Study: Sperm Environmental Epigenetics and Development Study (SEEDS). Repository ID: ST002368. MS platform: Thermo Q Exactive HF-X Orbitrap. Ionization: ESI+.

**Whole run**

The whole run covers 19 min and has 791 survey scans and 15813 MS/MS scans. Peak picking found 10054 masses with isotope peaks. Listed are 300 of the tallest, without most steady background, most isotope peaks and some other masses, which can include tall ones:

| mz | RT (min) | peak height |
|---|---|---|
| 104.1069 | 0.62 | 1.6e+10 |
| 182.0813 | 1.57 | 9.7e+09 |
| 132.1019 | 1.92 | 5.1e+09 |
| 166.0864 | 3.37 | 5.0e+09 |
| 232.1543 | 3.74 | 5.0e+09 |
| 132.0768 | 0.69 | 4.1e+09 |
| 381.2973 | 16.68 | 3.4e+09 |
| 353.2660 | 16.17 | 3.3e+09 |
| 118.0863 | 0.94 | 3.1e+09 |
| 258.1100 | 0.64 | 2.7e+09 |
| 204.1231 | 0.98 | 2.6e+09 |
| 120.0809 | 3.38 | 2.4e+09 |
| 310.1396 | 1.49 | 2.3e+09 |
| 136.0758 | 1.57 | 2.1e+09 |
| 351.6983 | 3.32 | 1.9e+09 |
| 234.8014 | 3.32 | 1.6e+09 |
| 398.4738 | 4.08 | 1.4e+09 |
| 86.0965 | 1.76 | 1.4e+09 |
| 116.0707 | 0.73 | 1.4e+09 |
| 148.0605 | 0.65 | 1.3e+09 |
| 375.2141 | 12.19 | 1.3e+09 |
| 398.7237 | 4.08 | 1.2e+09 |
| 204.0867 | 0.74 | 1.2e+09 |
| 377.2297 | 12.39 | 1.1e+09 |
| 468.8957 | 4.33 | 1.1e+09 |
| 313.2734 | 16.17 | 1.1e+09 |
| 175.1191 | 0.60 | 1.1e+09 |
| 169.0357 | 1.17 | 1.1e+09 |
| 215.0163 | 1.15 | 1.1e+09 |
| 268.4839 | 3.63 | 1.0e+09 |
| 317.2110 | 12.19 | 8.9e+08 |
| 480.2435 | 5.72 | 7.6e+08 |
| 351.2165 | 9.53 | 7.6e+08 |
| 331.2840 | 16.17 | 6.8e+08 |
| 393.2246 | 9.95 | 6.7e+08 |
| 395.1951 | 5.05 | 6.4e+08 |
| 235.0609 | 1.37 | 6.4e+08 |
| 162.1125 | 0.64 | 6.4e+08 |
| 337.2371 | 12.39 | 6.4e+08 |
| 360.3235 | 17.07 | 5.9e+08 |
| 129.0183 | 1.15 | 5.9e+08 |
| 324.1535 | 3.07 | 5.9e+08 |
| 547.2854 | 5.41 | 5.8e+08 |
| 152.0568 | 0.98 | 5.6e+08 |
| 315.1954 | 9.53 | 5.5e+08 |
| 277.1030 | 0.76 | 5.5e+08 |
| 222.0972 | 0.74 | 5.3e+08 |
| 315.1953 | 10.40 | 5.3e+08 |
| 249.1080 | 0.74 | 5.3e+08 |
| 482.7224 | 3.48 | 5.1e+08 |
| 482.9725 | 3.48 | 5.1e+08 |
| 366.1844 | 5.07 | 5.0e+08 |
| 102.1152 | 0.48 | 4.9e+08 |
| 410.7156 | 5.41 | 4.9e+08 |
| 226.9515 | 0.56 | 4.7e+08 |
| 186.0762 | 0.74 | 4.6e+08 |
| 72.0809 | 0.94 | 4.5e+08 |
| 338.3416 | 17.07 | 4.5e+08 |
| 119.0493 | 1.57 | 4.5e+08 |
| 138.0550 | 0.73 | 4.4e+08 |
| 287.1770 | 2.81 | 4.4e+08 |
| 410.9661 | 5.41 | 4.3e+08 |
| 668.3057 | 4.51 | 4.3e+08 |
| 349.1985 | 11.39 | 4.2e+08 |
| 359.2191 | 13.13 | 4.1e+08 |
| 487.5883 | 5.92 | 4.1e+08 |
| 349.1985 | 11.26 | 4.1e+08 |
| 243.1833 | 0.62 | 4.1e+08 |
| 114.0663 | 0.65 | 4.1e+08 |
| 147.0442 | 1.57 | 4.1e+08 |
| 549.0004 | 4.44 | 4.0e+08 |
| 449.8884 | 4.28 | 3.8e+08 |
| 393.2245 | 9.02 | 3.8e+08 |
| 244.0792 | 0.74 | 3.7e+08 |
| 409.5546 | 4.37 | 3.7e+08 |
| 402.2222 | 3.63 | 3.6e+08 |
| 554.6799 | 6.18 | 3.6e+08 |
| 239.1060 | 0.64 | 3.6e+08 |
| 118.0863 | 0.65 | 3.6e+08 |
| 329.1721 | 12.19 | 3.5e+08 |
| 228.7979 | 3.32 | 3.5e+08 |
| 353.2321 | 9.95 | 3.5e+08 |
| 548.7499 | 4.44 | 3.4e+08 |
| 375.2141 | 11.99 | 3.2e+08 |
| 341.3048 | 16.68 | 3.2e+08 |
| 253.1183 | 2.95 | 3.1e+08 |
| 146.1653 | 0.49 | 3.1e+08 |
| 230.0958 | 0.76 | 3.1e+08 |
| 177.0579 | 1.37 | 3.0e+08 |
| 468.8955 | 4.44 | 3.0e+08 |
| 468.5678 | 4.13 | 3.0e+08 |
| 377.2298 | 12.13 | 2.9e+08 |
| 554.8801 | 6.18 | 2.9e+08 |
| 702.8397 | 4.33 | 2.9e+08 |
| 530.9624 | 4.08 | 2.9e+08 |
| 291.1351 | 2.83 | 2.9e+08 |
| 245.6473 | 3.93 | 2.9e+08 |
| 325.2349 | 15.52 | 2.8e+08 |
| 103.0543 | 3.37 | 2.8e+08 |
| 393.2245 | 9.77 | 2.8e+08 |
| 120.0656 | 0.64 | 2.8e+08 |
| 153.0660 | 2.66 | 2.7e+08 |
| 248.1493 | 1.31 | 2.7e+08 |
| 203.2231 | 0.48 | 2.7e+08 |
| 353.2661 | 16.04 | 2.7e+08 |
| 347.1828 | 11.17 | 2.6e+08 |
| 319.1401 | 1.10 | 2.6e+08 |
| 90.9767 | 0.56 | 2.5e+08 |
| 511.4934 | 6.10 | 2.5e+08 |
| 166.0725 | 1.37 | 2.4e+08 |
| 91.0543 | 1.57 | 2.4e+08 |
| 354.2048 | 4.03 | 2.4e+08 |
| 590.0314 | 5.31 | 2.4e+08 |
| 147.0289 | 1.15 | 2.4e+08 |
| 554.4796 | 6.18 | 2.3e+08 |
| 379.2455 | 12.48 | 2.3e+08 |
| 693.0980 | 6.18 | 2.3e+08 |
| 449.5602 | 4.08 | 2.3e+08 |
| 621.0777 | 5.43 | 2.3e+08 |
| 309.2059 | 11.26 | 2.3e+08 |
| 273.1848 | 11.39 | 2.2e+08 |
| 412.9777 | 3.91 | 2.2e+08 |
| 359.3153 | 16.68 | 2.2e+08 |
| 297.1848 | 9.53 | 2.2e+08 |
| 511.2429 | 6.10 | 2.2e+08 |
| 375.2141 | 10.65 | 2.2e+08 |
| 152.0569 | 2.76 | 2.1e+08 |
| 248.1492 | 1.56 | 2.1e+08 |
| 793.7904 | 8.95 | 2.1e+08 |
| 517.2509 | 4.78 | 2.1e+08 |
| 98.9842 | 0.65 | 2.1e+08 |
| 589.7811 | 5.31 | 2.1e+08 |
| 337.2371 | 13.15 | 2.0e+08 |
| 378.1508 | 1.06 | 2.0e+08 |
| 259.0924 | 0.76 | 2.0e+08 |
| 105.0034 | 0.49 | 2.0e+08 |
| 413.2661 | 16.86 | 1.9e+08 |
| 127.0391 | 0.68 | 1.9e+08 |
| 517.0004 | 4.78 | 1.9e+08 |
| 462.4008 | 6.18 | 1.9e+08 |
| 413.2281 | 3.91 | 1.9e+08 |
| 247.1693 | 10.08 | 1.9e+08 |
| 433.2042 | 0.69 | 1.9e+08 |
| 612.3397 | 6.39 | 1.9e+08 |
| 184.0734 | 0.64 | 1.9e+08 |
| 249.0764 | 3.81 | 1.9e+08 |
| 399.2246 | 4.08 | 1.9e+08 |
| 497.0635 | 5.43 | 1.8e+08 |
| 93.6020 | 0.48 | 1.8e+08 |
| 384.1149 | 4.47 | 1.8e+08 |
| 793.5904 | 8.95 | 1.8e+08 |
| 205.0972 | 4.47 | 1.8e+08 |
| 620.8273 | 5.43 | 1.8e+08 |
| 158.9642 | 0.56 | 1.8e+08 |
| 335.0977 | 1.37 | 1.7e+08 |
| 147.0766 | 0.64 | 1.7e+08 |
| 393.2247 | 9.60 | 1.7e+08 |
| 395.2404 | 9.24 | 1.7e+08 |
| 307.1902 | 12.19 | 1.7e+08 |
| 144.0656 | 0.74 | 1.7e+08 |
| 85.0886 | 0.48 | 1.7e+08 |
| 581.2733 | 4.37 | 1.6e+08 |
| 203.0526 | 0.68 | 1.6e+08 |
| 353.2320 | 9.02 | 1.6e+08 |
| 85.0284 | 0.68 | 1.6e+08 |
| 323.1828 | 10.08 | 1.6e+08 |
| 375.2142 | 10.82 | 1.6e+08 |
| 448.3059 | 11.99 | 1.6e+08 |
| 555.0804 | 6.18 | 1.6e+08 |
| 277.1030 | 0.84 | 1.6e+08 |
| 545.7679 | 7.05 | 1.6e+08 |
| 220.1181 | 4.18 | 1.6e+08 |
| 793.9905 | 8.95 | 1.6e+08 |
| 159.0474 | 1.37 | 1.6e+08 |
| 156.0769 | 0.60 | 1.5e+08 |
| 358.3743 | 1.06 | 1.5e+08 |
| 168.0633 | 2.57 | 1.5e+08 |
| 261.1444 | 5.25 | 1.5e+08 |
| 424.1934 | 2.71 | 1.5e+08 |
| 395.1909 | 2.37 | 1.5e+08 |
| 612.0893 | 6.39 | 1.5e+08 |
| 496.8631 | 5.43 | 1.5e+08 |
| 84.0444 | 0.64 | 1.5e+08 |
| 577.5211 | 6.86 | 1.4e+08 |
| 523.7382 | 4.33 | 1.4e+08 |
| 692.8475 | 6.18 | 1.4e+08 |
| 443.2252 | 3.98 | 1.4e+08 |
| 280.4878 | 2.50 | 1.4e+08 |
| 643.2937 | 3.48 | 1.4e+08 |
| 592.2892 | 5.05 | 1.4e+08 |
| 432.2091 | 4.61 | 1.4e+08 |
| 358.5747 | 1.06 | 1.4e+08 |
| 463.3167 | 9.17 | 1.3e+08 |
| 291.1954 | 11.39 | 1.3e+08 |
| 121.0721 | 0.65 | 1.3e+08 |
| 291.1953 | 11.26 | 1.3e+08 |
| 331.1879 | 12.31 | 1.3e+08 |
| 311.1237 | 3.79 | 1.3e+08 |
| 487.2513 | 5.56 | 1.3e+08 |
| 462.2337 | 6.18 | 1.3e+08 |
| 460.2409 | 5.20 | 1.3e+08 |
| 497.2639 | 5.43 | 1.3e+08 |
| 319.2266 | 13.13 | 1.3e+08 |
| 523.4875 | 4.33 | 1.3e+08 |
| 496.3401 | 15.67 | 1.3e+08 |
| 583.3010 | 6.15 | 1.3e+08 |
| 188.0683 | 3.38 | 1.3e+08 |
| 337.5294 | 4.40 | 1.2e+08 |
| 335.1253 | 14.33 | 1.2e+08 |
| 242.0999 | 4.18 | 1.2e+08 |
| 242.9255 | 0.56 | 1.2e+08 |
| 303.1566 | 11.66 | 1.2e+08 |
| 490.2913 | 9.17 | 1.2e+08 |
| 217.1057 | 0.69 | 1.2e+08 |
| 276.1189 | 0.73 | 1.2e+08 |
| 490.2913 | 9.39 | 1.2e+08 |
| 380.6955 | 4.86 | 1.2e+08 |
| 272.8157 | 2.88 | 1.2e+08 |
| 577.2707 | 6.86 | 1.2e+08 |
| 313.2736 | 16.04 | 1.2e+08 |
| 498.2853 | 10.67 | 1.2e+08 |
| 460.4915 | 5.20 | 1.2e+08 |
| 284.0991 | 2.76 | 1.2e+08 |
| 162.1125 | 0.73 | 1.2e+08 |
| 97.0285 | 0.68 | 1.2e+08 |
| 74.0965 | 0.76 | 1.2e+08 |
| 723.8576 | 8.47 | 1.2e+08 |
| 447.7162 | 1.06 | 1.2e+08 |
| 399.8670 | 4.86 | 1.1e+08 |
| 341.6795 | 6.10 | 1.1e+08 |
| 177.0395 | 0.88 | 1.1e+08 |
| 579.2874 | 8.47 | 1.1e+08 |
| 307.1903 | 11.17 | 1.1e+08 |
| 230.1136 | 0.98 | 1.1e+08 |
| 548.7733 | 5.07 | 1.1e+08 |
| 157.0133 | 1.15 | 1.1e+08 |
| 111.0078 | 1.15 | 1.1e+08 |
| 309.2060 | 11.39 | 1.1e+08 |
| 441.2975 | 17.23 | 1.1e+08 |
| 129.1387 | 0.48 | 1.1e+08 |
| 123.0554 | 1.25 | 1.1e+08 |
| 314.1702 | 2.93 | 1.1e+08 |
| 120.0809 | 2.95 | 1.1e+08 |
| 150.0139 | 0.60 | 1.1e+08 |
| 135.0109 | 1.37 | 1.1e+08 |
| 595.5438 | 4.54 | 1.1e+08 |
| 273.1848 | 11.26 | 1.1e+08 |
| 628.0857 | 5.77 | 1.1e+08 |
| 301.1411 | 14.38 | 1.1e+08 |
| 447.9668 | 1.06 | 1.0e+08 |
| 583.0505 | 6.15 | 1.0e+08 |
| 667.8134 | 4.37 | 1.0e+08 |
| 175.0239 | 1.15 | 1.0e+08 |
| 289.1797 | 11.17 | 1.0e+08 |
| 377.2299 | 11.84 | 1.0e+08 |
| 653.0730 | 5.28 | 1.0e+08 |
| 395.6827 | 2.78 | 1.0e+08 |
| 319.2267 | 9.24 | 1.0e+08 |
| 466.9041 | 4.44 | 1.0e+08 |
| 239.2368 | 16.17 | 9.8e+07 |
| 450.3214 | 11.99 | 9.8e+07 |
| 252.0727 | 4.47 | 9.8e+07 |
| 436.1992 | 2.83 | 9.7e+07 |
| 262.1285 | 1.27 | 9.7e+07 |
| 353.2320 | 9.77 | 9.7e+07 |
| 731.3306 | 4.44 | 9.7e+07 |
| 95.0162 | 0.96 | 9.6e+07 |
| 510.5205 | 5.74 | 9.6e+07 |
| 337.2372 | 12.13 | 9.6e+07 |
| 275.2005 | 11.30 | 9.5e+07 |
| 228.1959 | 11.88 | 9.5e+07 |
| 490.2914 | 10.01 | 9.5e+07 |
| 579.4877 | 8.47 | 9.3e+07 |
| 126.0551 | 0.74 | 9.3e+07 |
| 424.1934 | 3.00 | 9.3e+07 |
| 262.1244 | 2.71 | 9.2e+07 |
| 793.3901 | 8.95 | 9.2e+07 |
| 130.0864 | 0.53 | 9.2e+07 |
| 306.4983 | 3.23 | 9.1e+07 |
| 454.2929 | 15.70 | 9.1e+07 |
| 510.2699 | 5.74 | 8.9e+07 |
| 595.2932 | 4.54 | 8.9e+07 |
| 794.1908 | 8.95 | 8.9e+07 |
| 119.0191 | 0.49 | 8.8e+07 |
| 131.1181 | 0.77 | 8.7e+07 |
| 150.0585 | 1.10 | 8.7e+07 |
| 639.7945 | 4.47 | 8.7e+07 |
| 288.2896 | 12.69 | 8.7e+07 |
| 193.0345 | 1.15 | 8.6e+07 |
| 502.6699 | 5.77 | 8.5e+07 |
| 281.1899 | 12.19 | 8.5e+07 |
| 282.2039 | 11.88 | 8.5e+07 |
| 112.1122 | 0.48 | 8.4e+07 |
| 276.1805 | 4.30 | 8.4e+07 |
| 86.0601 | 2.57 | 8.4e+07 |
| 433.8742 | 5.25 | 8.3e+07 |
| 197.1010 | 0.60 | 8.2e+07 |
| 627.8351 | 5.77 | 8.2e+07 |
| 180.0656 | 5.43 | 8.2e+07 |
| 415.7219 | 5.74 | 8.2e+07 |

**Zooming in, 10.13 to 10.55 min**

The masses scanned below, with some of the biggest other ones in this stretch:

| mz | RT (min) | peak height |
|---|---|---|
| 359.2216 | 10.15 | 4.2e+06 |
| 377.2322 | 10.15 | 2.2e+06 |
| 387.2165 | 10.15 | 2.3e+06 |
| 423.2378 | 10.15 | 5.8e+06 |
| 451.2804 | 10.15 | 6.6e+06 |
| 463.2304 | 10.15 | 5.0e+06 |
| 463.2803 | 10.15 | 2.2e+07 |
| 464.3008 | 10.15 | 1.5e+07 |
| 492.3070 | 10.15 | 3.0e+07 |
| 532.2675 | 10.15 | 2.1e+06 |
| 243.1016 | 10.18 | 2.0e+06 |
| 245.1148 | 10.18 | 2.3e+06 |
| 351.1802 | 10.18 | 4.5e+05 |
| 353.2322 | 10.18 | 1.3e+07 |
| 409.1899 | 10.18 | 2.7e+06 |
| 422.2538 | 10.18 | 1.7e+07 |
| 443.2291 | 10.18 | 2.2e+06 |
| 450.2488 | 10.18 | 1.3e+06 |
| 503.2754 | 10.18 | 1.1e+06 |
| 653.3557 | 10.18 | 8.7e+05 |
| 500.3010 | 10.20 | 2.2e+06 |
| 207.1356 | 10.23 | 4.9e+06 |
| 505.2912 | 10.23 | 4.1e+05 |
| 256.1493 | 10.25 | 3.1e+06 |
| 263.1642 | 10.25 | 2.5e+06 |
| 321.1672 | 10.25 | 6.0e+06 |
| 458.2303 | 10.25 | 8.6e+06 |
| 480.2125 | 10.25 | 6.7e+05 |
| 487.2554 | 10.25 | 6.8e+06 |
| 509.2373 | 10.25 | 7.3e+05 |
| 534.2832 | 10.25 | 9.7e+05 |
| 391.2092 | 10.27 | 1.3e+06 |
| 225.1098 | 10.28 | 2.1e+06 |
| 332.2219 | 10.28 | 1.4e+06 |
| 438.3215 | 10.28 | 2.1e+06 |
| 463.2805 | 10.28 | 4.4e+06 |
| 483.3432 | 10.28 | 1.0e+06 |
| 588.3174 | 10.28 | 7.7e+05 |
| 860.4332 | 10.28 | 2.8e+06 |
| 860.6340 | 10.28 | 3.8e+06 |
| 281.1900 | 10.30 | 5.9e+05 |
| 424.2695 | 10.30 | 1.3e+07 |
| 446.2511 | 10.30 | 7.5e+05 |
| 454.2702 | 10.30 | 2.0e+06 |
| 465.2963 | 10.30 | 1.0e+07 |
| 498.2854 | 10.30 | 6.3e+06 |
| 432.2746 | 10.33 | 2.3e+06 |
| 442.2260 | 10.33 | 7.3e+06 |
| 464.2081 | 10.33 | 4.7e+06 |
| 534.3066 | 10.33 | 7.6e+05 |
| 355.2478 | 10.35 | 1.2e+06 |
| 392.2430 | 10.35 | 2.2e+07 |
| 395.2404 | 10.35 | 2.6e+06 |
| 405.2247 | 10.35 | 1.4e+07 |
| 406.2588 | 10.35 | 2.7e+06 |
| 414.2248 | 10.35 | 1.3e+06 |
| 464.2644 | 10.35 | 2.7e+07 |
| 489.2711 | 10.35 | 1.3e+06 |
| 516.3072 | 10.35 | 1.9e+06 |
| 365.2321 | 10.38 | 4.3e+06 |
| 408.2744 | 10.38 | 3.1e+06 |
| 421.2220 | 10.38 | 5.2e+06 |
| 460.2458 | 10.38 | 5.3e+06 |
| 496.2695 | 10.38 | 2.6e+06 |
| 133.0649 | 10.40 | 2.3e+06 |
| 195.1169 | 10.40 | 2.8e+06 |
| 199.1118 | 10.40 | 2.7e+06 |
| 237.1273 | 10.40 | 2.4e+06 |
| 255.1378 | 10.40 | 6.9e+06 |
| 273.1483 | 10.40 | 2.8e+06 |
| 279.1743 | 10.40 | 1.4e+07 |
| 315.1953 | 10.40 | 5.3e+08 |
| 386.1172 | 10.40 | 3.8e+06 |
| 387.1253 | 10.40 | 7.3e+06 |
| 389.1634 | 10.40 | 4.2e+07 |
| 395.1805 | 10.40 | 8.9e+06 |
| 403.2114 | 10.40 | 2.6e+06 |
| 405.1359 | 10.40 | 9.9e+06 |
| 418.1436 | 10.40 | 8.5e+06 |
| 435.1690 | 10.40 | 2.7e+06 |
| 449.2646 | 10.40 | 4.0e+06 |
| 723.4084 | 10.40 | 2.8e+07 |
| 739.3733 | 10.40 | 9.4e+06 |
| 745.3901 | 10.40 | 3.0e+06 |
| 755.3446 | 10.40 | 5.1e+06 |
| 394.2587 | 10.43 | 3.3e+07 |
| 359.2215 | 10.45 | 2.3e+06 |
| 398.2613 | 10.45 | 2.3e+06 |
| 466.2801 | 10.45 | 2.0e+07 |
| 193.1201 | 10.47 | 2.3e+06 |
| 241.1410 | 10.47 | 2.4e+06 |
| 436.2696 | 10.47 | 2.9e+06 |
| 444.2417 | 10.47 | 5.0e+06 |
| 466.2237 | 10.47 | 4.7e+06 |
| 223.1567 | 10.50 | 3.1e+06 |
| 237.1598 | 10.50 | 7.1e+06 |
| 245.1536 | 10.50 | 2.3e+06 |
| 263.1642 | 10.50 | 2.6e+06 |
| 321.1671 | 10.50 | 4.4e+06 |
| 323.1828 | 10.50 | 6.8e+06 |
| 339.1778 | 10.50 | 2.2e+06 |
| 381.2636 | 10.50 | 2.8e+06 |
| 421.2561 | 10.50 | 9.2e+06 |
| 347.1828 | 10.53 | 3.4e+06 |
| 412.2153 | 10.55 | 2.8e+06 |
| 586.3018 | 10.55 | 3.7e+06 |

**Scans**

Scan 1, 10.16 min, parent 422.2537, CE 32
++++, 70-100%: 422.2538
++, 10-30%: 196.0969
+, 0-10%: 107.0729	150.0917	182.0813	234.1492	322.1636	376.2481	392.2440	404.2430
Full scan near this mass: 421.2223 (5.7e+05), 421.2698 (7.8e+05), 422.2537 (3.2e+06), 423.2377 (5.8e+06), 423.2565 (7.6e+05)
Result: The ion is C23H36NO6+. Estimated probability 0.98.
Annotated peaks: 107.0729 = C7H9N+• | 150.0917 = C9H12NO+ | 182.0813 = C9H12NO3+ | 196.0969 = C10H14NO3+ | 234.1492 = C14H20NO2+ | 376.2481 = C22H34NO4+ | 392.2440 = C22H34NO5+ | 404.2430 = C23H34NO5+ | 422.2538 = C23H36NO6+ precursor

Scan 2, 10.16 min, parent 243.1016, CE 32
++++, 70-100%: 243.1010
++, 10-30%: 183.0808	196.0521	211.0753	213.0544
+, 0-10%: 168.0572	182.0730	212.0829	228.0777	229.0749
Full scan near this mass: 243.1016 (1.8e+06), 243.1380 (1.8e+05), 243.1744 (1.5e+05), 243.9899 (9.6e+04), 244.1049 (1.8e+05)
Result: The ion is C15H15O3+. Estimated probability 1.00.
Annotated peaks: 168.0572 = C12H8O+• | 183.0808 = C13H11O+ | 196.0521 = C13H8O2+• | 211.0753 = C14H11O2+ | 212.0829 = C14H12O2+• | 213.0544 = C13H9O3+ | 228.0777 = C14H12O3+• | 243.1010 = C15H15O3+ precursor

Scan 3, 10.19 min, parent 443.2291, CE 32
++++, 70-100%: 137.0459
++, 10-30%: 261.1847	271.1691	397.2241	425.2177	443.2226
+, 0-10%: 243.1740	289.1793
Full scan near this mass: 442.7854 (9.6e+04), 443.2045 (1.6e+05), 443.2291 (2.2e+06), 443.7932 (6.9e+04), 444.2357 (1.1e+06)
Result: Best ion formula, uncertain: C23H31N4O5+. Estimated probability 0.63.
Annotated peaks: 137.0459 = C5H5N4O+ | 243.1740 = C17H23O+ | 261.1847 = C17H25O2+ | 271.1691 = C18H23O2+ | 289.1793 = C18H25O3+ | 397.2241 = C22H29N4O3+ | 425.2177 = C23H29N4O4+

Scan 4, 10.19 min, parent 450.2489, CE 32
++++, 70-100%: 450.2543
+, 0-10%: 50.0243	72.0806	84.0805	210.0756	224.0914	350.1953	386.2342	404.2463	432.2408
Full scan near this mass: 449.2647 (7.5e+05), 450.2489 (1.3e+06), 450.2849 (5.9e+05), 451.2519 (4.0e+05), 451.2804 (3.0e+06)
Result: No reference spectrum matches. No formula scored well. Mass differences fit CH2O2 + H2O to 386.2342. Small ions: 84.0805 C5H10N+, 72.0806 C4H10N+.

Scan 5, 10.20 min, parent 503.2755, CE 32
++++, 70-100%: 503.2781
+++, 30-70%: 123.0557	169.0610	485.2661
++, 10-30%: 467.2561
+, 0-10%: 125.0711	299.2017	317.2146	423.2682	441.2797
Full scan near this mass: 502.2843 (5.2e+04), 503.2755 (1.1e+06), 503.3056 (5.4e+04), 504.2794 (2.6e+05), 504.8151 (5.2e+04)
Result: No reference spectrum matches. No formula scored well. Mass differences fit H2O to 485.2661. Small ions: 169.0610 C7H9N2O3+, 125.0711 C6H9N2O+, 123.0557 C6H7N2O+.

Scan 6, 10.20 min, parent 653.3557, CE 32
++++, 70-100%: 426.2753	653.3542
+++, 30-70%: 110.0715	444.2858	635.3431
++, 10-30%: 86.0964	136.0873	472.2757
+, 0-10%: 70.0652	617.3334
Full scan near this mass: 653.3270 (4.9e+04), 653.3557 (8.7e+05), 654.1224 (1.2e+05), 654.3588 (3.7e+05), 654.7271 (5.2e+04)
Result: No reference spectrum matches. Tentative formulas, best first: C35H49N4O8+ 0.15. Small ions: 136.0873 C7H10N3+, 110.0715 C5H8N3+, 86.0964 C5H12N+, 70.0652 C4H8N+.

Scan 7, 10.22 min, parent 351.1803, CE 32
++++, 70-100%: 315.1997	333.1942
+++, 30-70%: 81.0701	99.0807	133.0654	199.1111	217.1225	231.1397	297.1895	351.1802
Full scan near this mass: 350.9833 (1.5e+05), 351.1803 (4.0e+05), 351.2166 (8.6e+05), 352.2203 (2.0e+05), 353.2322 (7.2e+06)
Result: Best ion formula, uncertain: C19H27O6+. Estimated probability 0.59. The spectrum may be mixed.
Annotated peaks: 81.0701 = C6H9+ | 99.0807 = C6H11O+ | 133.0654 = C9H9O+ | 199.1111 = C14H15O+ | 217.1225 = C14H17O2+ | 351.1802 = C19H27O6+ precursor

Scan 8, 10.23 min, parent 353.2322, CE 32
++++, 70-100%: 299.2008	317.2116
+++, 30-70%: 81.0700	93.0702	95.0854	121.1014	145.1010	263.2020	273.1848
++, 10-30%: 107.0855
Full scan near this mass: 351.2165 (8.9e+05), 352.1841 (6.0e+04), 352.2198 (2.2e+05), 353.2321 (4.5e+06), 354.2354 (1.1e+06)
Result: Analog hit: 16,16-dimethyl Prostaglandin E1 | CCCCC(C)(C)C(O)C=CC1C(O)CC(=O)C1CCCCCCC(=O)O | [M+H]+ | delta -30.0470 | -C2H6. Formula C20H32O5, [M+H]+. The formula is firmer than the structure.
Annotated peaks: 81.0700 = C6H9+ | 93.0702 = C7H9+ | 95.0854 = C7H11+ | 107.0855 = C8H11+ | 121.1014 = C9H13+ | 145.1010 = C11H13+ | 273.1848 = C18H25O2+ | 299.2008 = C20H27O2+ | 317.2116 = C20H29O3+

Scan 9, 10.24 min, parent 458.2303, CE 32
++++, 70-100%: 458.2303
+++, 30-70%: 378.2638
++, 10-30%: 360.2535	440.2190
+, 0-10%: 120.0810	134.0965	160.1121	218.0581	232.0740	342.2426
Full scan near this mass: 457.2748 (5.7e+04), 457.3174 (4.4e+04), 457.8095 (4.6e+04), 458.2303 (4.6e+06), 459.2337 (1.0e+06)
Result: Ion C22H37NO7P+; neutral C22H36NO7P, RDBE 6; structure open.
Annotated peaks: 120.0810 = C8H10N+ | 134.0965 = C9H12N+ | 160.1121 = C11H14N+ | 218.0581 = C8H13NO4P+ | 232.0740 = C9H15NO4P+ | 360.2535 = C22H34NO3+ | 378.2638 = C22H36NO4+ | 440.2190 = C22H35NO6P+ | 458.2303 = C22H37NO7P+ precursor

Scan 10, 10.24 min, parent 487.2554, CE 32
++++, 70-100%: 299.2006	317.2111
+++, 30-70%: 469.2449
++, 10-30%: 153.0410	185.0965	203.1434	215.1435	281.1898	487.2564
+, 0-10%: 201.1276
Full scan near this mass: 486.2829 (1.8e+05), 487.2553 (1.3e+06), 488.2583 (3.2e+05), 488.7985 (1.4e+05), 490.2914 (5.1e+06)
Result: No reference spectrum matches. Tentative formulas, best first: C25H35N4O6+ 0.77. If right, neutral C25H34N4O6, [M+H]+. If C25H35N4O6+: assigned product ions: 469.2449 C25H33N4O5+, 317.2111 C20H29O3+, 299.2006 C20H27O2+, 281.1898 C20H25O+, 215.1435 C15H19O+, 203.1434 C14H19O+, 201.1276 C14H17O+, 185.0965 C13H13O+, 153.0410 C5H5N4O2+. Mass differences fit H2O to 469.2449.

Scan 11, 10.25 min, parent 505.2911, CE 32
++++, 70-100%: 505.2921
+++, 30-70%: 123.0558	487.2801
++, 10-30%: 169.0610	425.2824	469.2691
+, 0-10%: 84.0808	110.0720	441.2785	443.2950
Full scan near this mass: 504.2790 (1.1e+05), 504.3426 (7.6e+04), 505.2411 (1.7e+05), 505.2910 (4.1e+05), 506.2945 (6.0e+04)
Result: The ion is C27H41N2O7+. Estimated probability 0.95.
Annotated peaks: 84.0808 = C5H10N+ | 123.0558 = C6H7N2O+ | 169.0610 = C7H9N2O3+ | 469.2691 = C27H37N2O5+ | 487.2801 = C27H39N2O6+ | 505.2921 = C27H41N2O7+ precursor

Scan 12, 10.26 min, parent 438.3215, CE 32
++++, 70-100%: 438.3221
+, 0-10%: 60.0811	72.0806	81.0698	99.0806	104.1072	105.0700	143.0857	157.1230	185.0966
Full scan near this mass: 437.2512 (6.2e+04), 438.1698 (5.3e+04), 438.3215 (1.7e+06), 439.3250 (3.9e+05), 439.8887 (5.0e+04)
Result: Best ion formula, uncertain: C25H44NO5+. Estimated probability 0.71.
Annotated peaks: 60.0811 = C3H10N+ | 72.0806 = C4H10N+ | 81.0698 = C6H9+ | 99.0806 = C6H11O+ | 104.1072 = C5H14NO+ | 105.0700 = C8H9+ | 143.0857 = C11H11+ | 157.1230 = C9H17O2+ | 185.0966 = C13H13O+ | 438.3221 = C25H44NO5+ precursor

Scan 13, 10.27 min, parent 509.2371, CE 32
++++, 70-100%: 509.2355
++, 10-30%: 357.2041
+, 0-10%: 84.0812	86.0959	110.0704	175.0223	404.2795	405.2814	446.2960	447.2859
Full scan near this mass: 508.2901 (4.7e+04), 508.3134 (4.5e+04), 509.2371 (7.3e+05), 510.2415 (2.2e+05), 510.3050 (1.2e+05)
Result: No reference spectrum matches. Tentative formulas, best first: C25H34N4NaO6+ 0.11. Small ions: 84.0812 C5H10N+.

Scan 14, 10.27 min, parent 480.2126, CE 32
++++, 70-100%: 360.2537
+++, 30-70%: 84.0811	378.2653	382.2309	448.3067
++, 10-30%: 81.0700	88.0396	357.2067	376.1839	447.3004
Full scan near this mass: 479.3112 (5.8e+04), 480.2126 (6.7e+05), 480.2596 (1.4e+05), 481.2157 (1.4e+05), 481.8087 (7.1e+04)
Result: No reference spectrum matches. No formula scored well. Small ions: 88.0396 C3H6NO2+, 84.0811 C5H10N+, 81.0700 C6H9+.

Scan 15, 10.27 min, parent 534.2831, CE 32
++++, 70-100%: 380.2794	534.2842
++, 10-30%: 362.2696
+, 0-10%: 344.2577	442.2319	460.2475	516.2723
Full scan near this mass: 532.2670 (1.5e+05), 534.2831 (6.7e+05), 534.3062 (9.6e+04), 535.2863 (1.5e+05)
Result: Best ion formula, uncertain: C27H45KNO7+. This ion alone may not settle the call. Estimated probability 0.76.
Annotated peaks: 344.2577 = C22H34NO2+ | 362.2696 = C22H36NO3+ | 380.2794 = C22H38NO4+ | 460.2475 = C24H39KNO5+ | 516.2723 = C27H43KNO6+ | 534.2842 = C27H45KNO7+ precursor

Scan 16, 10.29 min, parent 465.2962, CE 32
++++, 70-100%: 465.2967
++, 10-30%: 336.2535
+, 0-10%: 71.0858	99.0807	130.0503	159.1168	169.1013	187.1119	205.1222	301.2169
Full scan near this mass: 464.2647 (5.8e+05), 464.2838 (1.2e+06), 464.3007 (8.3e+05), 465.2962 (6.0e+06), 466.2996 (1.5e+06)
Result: Best ion formula, uncertain: C25H41N2O6+. Estimated probability 0.81.
Annotated peaks: 71.0858 = C5H11+ | 99.0807 = C6H11O+ | 130.0503 = C5H8NO3+ | 159.1168 = C12H15+ | 169.1013 = C13H13+ | 187.1119 = C13H15O+ | 205.1222 = C13H17O2+ | 301.2169 = C20H29O2+ | 336.2535 = C20H34NO3+ | 465.2967 = C25H41N2O6+ precursor

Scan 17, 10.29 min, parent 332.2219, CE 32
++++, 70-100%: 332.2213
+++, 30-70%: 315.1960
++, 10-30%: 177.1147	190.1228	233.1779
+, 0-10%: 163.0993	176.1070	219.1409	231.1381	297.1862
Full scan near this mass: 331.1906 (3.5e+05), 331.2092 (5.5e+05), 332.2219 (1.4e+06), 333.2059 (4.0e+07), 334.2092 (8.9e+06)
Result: Best ion formula, uncertain: C20H30NO3+. Estimated probability 0.81.
Annotated peaks: 163.0993 = C10H13NO+• | 176.1070 = C11H14NO+ | 190.1228 = C12H16NO+ | 231.1381 = C15H19O2+ | 233.1779 = C15H23NO+• | 297.1862 = C20H25O2+ | 315.1960 = C20H27O3+ | 332.2213 = C20H30NO3+ precursor

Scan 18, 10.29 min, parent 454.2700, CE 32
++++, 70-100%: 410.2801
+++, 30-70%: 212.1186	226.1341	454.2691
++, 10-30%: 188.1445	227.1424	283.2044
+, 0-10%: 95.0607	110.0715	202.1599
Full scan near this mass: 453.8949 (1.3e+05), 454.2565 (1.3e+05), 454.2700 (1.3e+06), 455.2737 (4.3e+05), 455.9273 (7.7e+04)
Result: Formula C26H35N3O4 ([M+H]+), rings plus double bonds: 11. No structure assigned.
Annotated peaks: 95.0607 = C5H7N2+ | 110.0715 = C5H8N3+ | 188.1445 = C13H18N+ | 202.1599 = C14H20N+ | 212.1186 = C13H14N3+ | 226.1341 = C14H16N3+ | 227.1424 = C16H19O+ | 283.2044 = C18H25N3+• | 410.2801 = C25H36N3O2+ | 454.2691 = C26H36N3O4+ precursor

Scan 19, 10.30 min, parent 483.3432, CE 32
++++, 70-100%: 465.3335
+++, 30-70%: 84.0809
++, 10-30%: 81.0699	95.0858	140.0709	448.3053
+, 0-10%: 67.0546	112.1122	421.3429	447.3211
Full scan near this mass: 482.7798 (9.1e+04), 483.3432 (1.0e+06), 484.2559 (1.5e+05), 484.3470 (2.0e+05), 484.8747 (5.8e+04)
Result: The ion is C26H47N2O6+. Estimated probability 0.98.
Annotated peaks: 67.0546 = C5H7+ | 81.0699 = C6H9+ | 84.0809 = C5H10N+ | 95.0858 = C7H11+ | 112.1122 = C7H14N+ | 140.0709 = C7H10NO2+ | 421.3429 = C25H45N2O3+ | 447.3211 = C26H43N2O4+ | 448.3053 = C26H42NO5+ | 465.3335 = C26H45N2O5+

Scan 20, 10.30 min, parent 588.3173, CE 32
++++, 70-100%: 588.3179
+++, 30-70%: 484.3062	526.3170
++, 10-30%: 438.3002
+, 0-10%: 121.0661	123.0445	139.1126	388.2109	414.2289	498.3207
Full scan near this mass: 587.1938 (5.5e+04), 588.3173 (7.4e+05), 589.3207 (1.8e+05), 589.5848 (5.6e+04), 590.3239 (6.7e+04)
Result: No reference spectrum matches. No formula scored well. Small ions: 123.0445 C7H7O2+.

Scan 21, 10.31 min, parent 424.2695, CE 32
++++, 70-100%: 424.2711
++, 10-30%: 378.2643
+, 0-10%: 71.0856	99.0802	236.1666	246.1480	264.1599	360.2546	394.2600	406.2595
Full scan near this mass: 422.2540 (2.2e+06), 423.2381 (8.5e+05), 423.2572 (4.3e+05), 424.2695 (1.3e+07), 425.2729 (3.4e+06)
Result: The ion is C23H38NO6+. Estimated probability 0.99.
Annotated peaks: 71.0856 = C5H11+ | 99.0802 = C6H11O+ | 264.1599 = C15H22NO3+ | 360.2546 = C22H34NO3+ | 378.2643 = C22H36NO4+ | 394.2600 = C22H36NO5+ | 406.2595 = C23H36NO5+ | 424.2711 = C23H38NO6+ precursor

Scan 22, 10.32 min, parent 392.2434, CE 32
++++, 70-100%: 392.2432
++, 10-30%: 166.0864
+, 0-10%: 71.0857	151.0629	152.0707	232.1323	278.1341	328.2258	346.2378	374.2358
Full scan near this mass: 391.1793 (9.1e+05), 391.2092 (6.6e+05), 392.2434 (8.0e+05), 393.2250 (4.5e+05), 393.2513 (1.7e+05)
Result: The ion is C22H34NO5+. Estimated probability 1.00.
Annotated peaks: 71.0857 = C5H11+ | 151.0629 = C8H9NO2+• | 152.0707 = C8H10NO2+ | 166.0864 = C9H12NO2+ | 346.2378 = C21H32NO3+ | 392.2432 = C22H34NO5+ precursor

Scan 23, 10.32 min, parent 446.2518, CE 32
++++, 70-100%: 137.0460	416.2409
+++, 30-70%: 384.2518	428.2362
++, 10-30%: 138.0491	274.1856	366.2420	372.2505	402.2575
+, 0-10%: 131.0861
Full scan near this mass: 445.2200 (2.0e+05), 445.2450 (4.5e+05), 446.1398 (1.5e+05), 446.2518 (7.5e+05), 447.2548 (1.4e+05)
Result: The ion is C23H37NNaO6+. This ion alone may not settle the call. Estimated probability 0.97.
Annotated peaks: 131.0861 = C10H11+ | 366.2420 = C22H33NNaO2+ | 372.2505 = C21H35NNaO3+ | 384.2518 = C22H35NNaO3+ | 416.2409 = C22H35NNaO5+

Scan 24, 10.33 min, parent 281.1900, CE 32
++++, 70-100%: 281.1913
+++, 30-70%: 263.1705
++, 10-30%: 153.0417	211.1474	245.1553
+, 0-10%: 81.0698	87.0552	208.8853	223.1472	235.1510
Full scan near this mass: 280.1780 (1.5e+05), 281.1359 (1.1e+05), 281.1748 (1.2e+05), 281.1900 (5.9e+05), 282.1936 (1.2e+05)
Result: The ion is C20H25O+. A better scan would help confirm this.

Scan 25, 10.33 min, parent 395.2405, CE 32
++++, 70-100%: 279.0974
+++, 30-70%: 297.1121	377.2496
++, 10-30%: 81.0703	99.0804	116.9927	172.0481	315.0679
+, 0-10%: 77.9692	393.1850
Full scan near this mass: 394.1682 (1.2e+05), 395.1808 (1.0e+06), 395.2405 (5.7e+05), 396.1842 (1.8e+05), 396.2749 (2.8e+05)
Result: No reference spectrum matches. No formula scored well. Small ions: 99.0804 C6H11O+, 81.0703 C6H9+. The spectrum may be mixed.

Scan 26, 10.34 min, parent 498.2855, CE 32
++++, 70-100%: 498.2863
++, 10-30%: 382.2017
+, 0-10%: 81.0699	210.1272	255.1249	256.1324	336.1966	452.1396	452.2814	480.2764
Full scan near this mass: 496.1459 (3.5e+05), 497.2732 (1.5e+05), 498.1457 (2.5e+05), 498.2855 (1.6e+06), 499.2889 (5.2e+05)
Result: The ion is C29H40NO6+. Estimated probability 0.98.
Annotated peaks: 81.0699 = C6H9+ | 210.1272 = C15H16N+ | 255.1249 = C16H17NO2+• | 336.1966 = C22H26NO2+ | 382.2017 = C23H28NO4+ | 452.2814 = C28H38NO4+ | 480.2764 = C29H38NO5+ | 498.2863 = C29H40NO6+ precursor

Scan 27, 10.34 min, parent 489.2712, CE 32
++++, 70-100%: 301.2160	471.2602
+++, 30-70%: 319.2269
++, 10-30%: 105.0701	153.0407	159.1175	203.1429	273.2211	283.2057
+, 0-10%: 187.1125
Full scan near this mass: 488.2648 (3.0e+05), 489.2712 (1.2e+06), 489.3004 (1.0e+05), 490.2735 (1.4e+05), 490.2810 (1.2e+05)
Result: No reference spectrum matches. Tentative formulas, best first: C25H37N4O6+ 0.71. If right, neutral C25H36N4O6, [M+H]+. If C25H37N4O6+: peaks explained: 471.2602 C25H35N4O5+, 319.2269 C20H31O3+, 301.2160 C20H29O2+, 283.2057 C20H27O+, 273.2211 C19H29O+, 203.1429 C14H19O+, 187.1125 C13H15O+, 159.1175 C12H15+, 153.0407 C5H5N4O2+, 105.0701 C8H9+. Mass differences fit H2O to 471.2602.

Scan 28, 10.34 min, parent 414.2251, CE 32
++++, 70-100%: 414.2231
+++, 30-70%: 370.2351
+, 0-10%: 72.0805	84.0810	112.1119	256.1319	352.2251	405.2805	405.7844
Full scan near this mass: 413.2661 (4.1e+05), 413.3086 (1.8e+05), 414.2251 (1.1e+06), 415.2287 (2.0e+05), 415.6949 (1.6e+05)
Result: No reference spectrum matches. Tentative formulas, best first: C22H33NNaO5+ 0.09. Mass differences fit CO2 to 370.2351. Small ions: 112.1119 C7H14N+, 84.0810 C5H10N+.

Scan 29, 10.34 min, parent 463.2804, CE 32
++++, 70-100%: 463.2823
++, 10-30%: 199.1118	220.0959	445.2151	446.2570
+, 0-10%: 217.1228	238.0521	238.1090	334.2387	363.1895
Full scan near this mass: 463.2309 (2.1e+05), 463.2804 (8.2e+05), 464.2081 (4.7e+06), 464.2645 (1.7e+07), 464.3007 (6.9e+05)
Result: Best ion formula, uncertain: C25H39N2O6+. This ion alone may not settle the call. Estimated probability 0.89.
Annotated peaks: 199.1118 = C14H15O+ | 217.1228 = C14H17O2+ | 334.2387 = C20H32NO3+ | 463.2823 = C25H39N2O6+ precursor

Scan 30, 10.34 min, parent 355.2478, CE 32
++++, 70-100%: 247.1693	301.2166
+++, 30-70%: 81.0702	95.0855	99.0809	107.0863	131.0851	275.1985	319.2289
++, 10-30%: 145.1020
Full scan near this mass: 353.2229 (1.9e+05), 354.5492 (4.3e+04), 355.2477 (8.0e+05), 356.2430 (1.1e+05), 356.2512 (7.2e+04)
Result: The ion is C20H35O5+. Estimated probability 1.00.
Annotated peaks: 81.0702 = C6H9+ | 95.0855 = C7H11+ | 99.0809 = C6H11O+ | 107.0863 = C8H11+ | 131.0851 = C10H11+ | 145.1020 = C11H13+ | 301.2166 = C20H29O2+
Structure candidates for C20H34O5 [M+H]+, most likely first: CC1CCC2(CO)C(C(=O)O)=CCCC2C1(C)CCC(CO)CCO (0.06) | dinoprost, CCCCCC(O)C=CC1C(O)CC(O)C1CC=CCCCC(=O)O (0.05) | none of these (0.89)

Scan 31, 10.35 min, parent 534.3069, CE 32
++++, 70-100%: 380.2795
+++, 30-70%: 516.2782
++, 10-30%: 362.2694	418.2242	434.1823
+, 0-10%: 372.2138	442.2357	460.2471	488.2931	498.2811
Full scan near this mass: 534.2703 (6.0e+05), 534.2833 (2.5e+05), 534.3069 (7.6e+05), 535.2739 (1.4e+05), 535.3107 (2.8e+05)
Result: The ion is C29H44NO8+. A better scan would help confirm this. Estimated probability 0.91. The spectrum may be mixed.
Annotated peaks: 362.2694 = C22H36NO3+ | 380.2795 = C22H38NO4+ | 418.2242 = C23H32NO6+ | 434.1823 = C22H28NO8+

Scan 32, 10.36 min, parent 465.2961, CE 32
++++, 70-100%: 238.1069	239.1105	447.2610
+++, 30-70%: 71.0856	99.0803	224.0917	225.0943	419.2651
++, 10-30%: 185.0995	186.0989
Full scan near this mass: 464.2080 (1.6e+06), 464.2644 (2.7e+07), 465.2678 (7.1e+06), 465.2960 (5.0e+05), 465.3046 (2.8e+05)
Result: Best ion formula, uncertain: C25H41N2O6+. A better scan would help confirm this. Estimated probability 0.79. The spectrum may be mixed.
Annotated peaks: 71.0856 = C5H11+ | 99.0803 = C6H11O+ | 224.0917 = C11H14NO4+ | 238.1069 = C12H16NO4+ | 447.2610 = C25H37NO6+•

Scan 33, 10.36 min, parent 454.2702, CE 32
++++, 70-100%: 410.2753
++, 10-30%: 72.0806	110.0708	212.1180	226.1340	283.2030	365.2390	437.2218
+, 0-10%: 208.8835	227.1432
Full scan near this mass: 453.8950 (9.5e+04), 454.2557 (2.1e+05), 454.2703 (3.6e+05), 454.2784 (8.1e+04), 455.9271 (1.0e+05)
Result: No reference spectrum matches. No formula scored well. Small ions: 72.0806 C4H10N+. The spectrum may be mixed.

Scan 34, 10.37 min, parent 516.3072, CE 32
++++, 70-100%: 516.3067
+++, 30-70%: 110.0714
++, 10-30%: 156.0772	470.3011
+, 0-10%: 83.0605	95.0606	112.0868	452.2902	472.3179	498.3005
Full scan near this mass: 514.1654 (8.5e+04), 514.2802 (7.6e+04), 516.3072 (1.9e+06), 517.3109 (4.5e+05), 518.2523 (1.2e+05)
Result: Ion C28H42N3O6+; neutral C28H41N3O6, RDBE 10; structure open.
Annotated peaks: 83.0605 = C4H7N2+ | 95.0606 = C5H7N2+ | 110.0714 = C5H8N3+ | 112.0868 = C5H10N3+ | 156.0772 = C6H10N3O2+ | 452.2902 = C27H38N3O3+ | 470.3011 = C27H40N3O4+ | 472.3179 = C27H42N3O4+ | 516.3067 = C28H42N3O6+ precursor

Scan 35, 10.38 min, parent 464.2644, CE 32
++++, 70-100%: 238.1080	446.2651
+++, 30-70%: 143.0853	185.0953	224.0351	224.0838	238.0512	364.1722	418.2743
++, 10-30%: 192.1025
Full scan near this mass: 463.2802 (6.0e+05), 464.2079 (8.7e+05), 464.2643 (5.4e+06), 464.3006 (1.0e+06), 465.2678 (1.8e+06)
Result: Best ion formula, uncertain: C25H38NO7+. A better scan would help confirm this. Estimated probability 0.79.
Annotated peaks: 143.0853 = C11H11+ | 192.1025 = C11H14NO2+ | 224.0838 = C15H12O2+• | 238.1080 = C12H16NO4+

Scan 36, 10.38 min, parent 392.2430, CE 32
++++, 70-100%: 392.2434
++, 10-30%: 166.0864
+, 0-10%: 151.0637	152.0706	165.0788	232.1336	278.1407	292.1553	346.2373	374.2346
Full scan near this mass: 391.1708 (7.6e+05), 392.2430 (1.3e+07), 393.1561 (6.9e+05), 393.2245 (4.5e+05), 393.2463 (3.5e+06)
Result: Ion C22H34NO5+, likely [M+H]+ of C22H33NO5; structure open. Estimated probability 0.86.
Annotated peaks: 151.0637 = C8H9NO2+• | 152.0706 = C8H10NO2+ | 165.0788 = C9H11NO2+• | 166.0864 = C9H12NO2+ | 232.1336 = C14H18NO2+ | 292.1553 = C16H22NO4+ | 346.2373 = C21H32NO3+ | 392.2434 = C22H34NO5+ precursor

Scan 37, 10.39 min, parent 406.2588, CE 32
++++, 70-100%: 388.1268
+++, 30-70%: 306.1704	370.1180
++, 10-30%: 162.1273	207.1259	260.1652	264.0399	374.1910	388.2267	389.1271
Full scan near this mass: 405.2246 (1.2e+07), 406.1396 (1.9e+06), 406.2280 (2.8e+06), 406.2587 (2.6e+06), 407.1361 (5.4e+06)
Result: Best ion formula, uncertain: C23H36NO5+. This ion alone may not settle the call. The spectrum may be mixed.

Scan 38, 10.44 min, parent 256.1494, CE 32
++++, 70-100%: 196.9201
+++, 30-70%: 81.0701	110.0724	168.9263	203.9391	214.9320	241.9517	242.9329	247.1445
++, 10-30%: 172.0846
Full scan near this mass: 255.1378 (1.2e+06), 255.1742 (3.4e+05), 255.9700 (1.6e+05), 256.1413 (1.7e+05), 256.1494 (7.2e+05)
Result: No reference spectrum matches. No formula scored well. Small ions: 81.0701 C6H9+.

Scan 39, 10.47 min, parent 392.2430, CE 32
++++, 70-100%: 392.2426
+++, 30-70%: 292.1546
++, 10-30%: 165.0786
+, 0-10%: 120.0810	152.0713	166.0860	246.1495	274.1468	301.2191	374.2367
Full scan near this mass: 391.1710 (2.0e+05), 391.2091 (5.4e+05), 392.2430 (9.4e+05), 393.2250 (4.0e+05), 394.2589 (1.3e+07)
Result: The ion is C22H34NO5+. A better scan would help confirm this. Estimated probability 0.97.
Annotated peaks: 120.0810 = C8H10N+ | 152.0713 = C8H10NO2+ | 165.0786 = C9H11NO2+• | 166.0860 = C9H12NO2+ | 246.1495 = C15H20NO2+ | 292.1546 = C16H22NO4+ | 392.2426 = C22H34NO5+ precursor

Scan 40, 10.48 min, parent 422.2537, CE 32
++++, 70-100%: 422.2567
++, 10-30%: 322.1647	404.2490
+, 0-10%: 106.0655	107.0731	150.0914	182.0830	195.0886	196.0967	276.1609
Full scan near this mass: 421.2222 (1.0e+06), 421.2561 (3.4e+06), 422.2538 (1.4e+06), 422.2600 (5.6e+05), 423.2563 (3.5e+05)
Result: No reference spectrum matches. No formula scored well. Small ions: 150.0914 C9H12NO+, 106.0655 C7H8N+.

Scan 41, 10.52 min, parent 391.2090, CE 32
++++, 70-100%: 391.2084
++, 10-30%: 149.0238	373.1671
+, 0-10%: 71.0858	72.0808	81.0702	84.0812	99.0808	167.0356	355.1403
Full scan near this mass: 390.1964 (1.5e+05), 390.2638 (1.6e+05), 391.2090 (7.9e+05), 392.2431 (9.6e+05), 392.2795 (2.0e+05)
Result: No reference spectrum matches. No formula scored well. Small ions: 99.0808 C6H11O+, 84.0812 C5H10N+, 81.0702 C6H9+, 72.0808 C4H10N+, 71.0858 C5H11+.

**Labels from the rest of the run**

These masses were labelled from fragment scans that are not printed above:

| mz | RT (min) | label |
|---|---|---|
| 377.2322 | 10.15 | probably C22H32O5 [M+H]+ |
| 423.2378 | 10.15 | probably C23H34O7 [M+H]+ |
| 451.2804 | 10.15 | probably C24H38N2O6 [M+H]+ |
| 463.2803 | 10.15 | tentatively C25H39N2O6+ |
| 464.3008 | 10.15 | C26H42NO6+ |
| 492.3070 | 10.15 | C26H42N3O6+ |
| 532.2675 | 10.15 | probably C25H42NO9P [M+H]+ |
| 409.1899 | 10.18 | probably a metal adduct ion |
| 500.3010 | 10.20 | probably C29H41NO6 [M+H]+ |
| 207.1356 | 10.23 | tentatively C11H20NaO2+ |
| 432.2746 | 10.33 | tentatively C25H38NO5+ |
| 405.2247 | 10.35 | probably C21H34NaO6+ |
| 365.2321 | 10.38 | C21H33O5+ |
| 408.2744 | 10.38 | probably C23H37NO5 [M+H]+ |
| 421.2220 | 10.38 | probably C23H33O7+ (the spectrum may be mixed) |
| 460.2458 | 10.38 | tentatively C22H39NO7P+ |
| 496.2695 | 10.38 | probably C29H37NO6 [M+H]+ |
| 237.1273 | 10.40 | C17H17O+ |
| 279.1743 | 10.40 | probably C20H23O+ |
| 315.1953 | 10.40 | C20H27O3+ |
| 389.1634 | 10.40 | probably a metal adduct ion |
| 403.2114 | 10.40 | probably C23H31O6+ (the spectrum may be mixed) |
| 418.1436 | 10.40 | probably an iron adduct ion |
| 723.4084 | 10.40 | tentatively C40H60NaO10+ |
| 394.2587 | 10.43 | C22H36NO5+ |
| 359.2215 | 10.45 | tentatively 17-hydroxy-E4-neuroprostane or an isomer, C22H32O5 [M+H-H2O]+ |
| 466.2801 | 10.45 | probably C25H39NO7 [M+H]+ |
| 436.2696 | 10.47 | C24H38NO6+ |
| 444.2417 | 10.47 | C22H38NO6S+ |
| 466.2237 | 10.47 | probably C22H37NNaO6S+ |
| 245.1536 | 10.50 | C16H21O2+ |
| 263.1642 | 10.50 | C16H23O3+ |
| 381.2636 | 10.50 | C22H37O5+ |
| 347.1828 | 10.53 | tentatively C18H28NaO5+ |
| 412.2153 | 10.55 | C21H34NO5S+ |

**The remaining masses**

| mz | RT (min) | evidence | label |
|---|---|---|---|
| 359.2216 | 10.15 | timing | probably [M+H-H2O]+ of the molecule that gives 377.2322 (C22H32O5) |
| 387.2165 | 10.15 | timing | probably [M+H-2H2O]+ of the molecule that gives 423.2378 (C23H34O7) |
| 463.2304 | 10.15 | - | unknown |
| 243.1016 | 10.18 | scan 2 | C15H15O3+ |
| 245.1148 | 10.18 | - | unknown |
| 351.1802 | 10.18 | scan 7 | tentatively C19H27O6+ (the spectrum may be mixed) |
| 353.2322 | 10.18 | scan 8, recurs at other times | probably C20H32O5 [M+H]+ (perhaps background, or a peak's tail) |
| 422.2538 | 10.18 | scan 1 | C23H36NO6+ |
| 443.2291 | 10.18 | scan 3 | tentatively C23H31N4O5+ |
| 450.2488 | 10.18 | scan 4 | unknown |
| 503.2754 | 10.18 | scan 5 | unknown |
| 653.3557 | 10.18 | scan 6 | unknown |
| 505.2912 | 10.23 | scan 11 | C27H41N2O7+ |
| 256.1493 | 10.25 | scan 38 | unknown |
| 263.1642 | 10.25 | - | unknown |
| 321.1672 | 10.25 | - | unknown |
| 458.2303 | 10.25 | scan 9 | C22H37NO7P+ |
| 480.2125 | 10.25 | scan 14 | unknown |
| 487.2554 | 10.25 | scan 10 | unknown |
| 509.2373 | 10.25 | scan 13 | unknown |
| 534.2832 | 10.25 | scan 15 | tentatively C27H45KNO7+ |
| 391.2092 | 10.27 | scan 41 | unknown |
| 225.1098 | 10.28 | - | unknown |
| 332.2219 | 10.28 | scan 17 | tentatively C20H30NO3+ |
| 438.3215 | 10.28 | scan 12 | tentatively C25H44NO5+ |
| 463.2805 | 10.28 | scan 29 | tentatively C25H39N2O6+ |
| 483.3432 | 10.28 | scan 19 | C26H47N2O6+ |
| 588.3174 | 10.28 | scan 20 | unknown |
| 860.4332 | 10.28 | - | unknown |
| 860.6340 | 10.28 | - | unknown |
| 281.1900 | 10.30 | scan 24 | probably C20H25O+ |
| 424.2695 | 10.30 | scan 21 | C23H38NO6+ |
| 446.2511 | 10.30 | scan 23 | probably C23H37NNaO6+ |
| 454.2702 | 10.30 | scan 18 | probably C26H35N3O4 [M+H]+ |
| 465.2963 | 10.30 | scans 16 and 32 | tentatively C25H41N2O6+ |
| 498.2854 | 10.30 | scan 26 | C29H40NO6+ |
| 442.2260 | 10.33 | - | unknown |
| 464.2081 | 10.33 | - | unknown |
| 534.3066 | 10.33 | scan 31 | probably C29H44NO8+ (the spectrum may be mixed) |
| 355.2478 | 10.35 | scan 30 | C20H35O5+ |
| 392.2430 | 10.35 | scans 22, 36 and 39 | probably C22H33NO5 [M+H]+ |
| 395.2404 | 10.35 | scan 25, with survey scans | probably an isotope peak of 392.2430 |
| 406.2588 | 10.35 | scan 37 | tentatively C23H36NO5+ (the spectrum may be mixed) |
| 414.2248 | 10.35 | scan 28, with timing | probably [M+Na]+ of the molecule that gives 392.2430 (C22H33NO5) |
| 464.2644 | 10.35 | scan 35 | tentatively C25H38NO7+ |
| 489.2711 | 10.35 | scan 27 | unknown |
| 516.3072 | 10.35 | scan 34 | C28H42N3O6+ |
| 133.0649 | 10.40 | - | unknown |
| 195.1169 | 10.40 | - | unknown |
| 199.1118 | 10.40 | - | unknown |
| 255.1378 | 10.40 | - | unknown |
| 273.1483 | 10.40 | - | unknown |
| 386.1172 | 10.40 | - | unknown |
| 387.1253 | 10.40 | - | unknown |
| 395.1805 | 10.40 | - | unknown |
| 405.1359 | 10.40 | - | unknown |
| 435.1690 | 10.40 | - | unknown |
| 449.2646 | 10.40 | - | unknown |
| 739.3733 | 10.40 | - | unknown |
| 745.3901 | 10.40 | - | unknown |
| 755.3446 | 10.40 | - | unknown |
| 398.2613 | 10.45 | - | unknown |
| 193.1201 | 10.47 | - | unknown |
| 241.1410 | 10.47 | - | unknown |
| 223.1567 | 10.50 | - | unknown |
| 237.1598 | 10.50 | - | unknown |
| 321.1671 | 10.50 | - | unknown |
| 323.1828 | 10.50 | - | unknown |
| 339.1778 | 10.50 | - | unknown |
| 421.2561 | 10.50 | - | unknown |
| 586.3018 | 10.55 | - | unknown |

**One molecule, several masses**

- At 10.15 min, 2 masses probably come from one molecule, C23H34O7: 423.2378 [M+H]+ and 387.2165 [M+H-2H2O]+.
- At 10.15 min, 2 masses probably come from one molecule, C22H32O5: 377.2322 [M+H]+ and 359.2216 [M+H-H2O]+.
- At 10.35 min, 2 masses probably come from one molecule, C22H33NO5: 392.2430 [M+H]+ and 414.2248 [M+Na]+.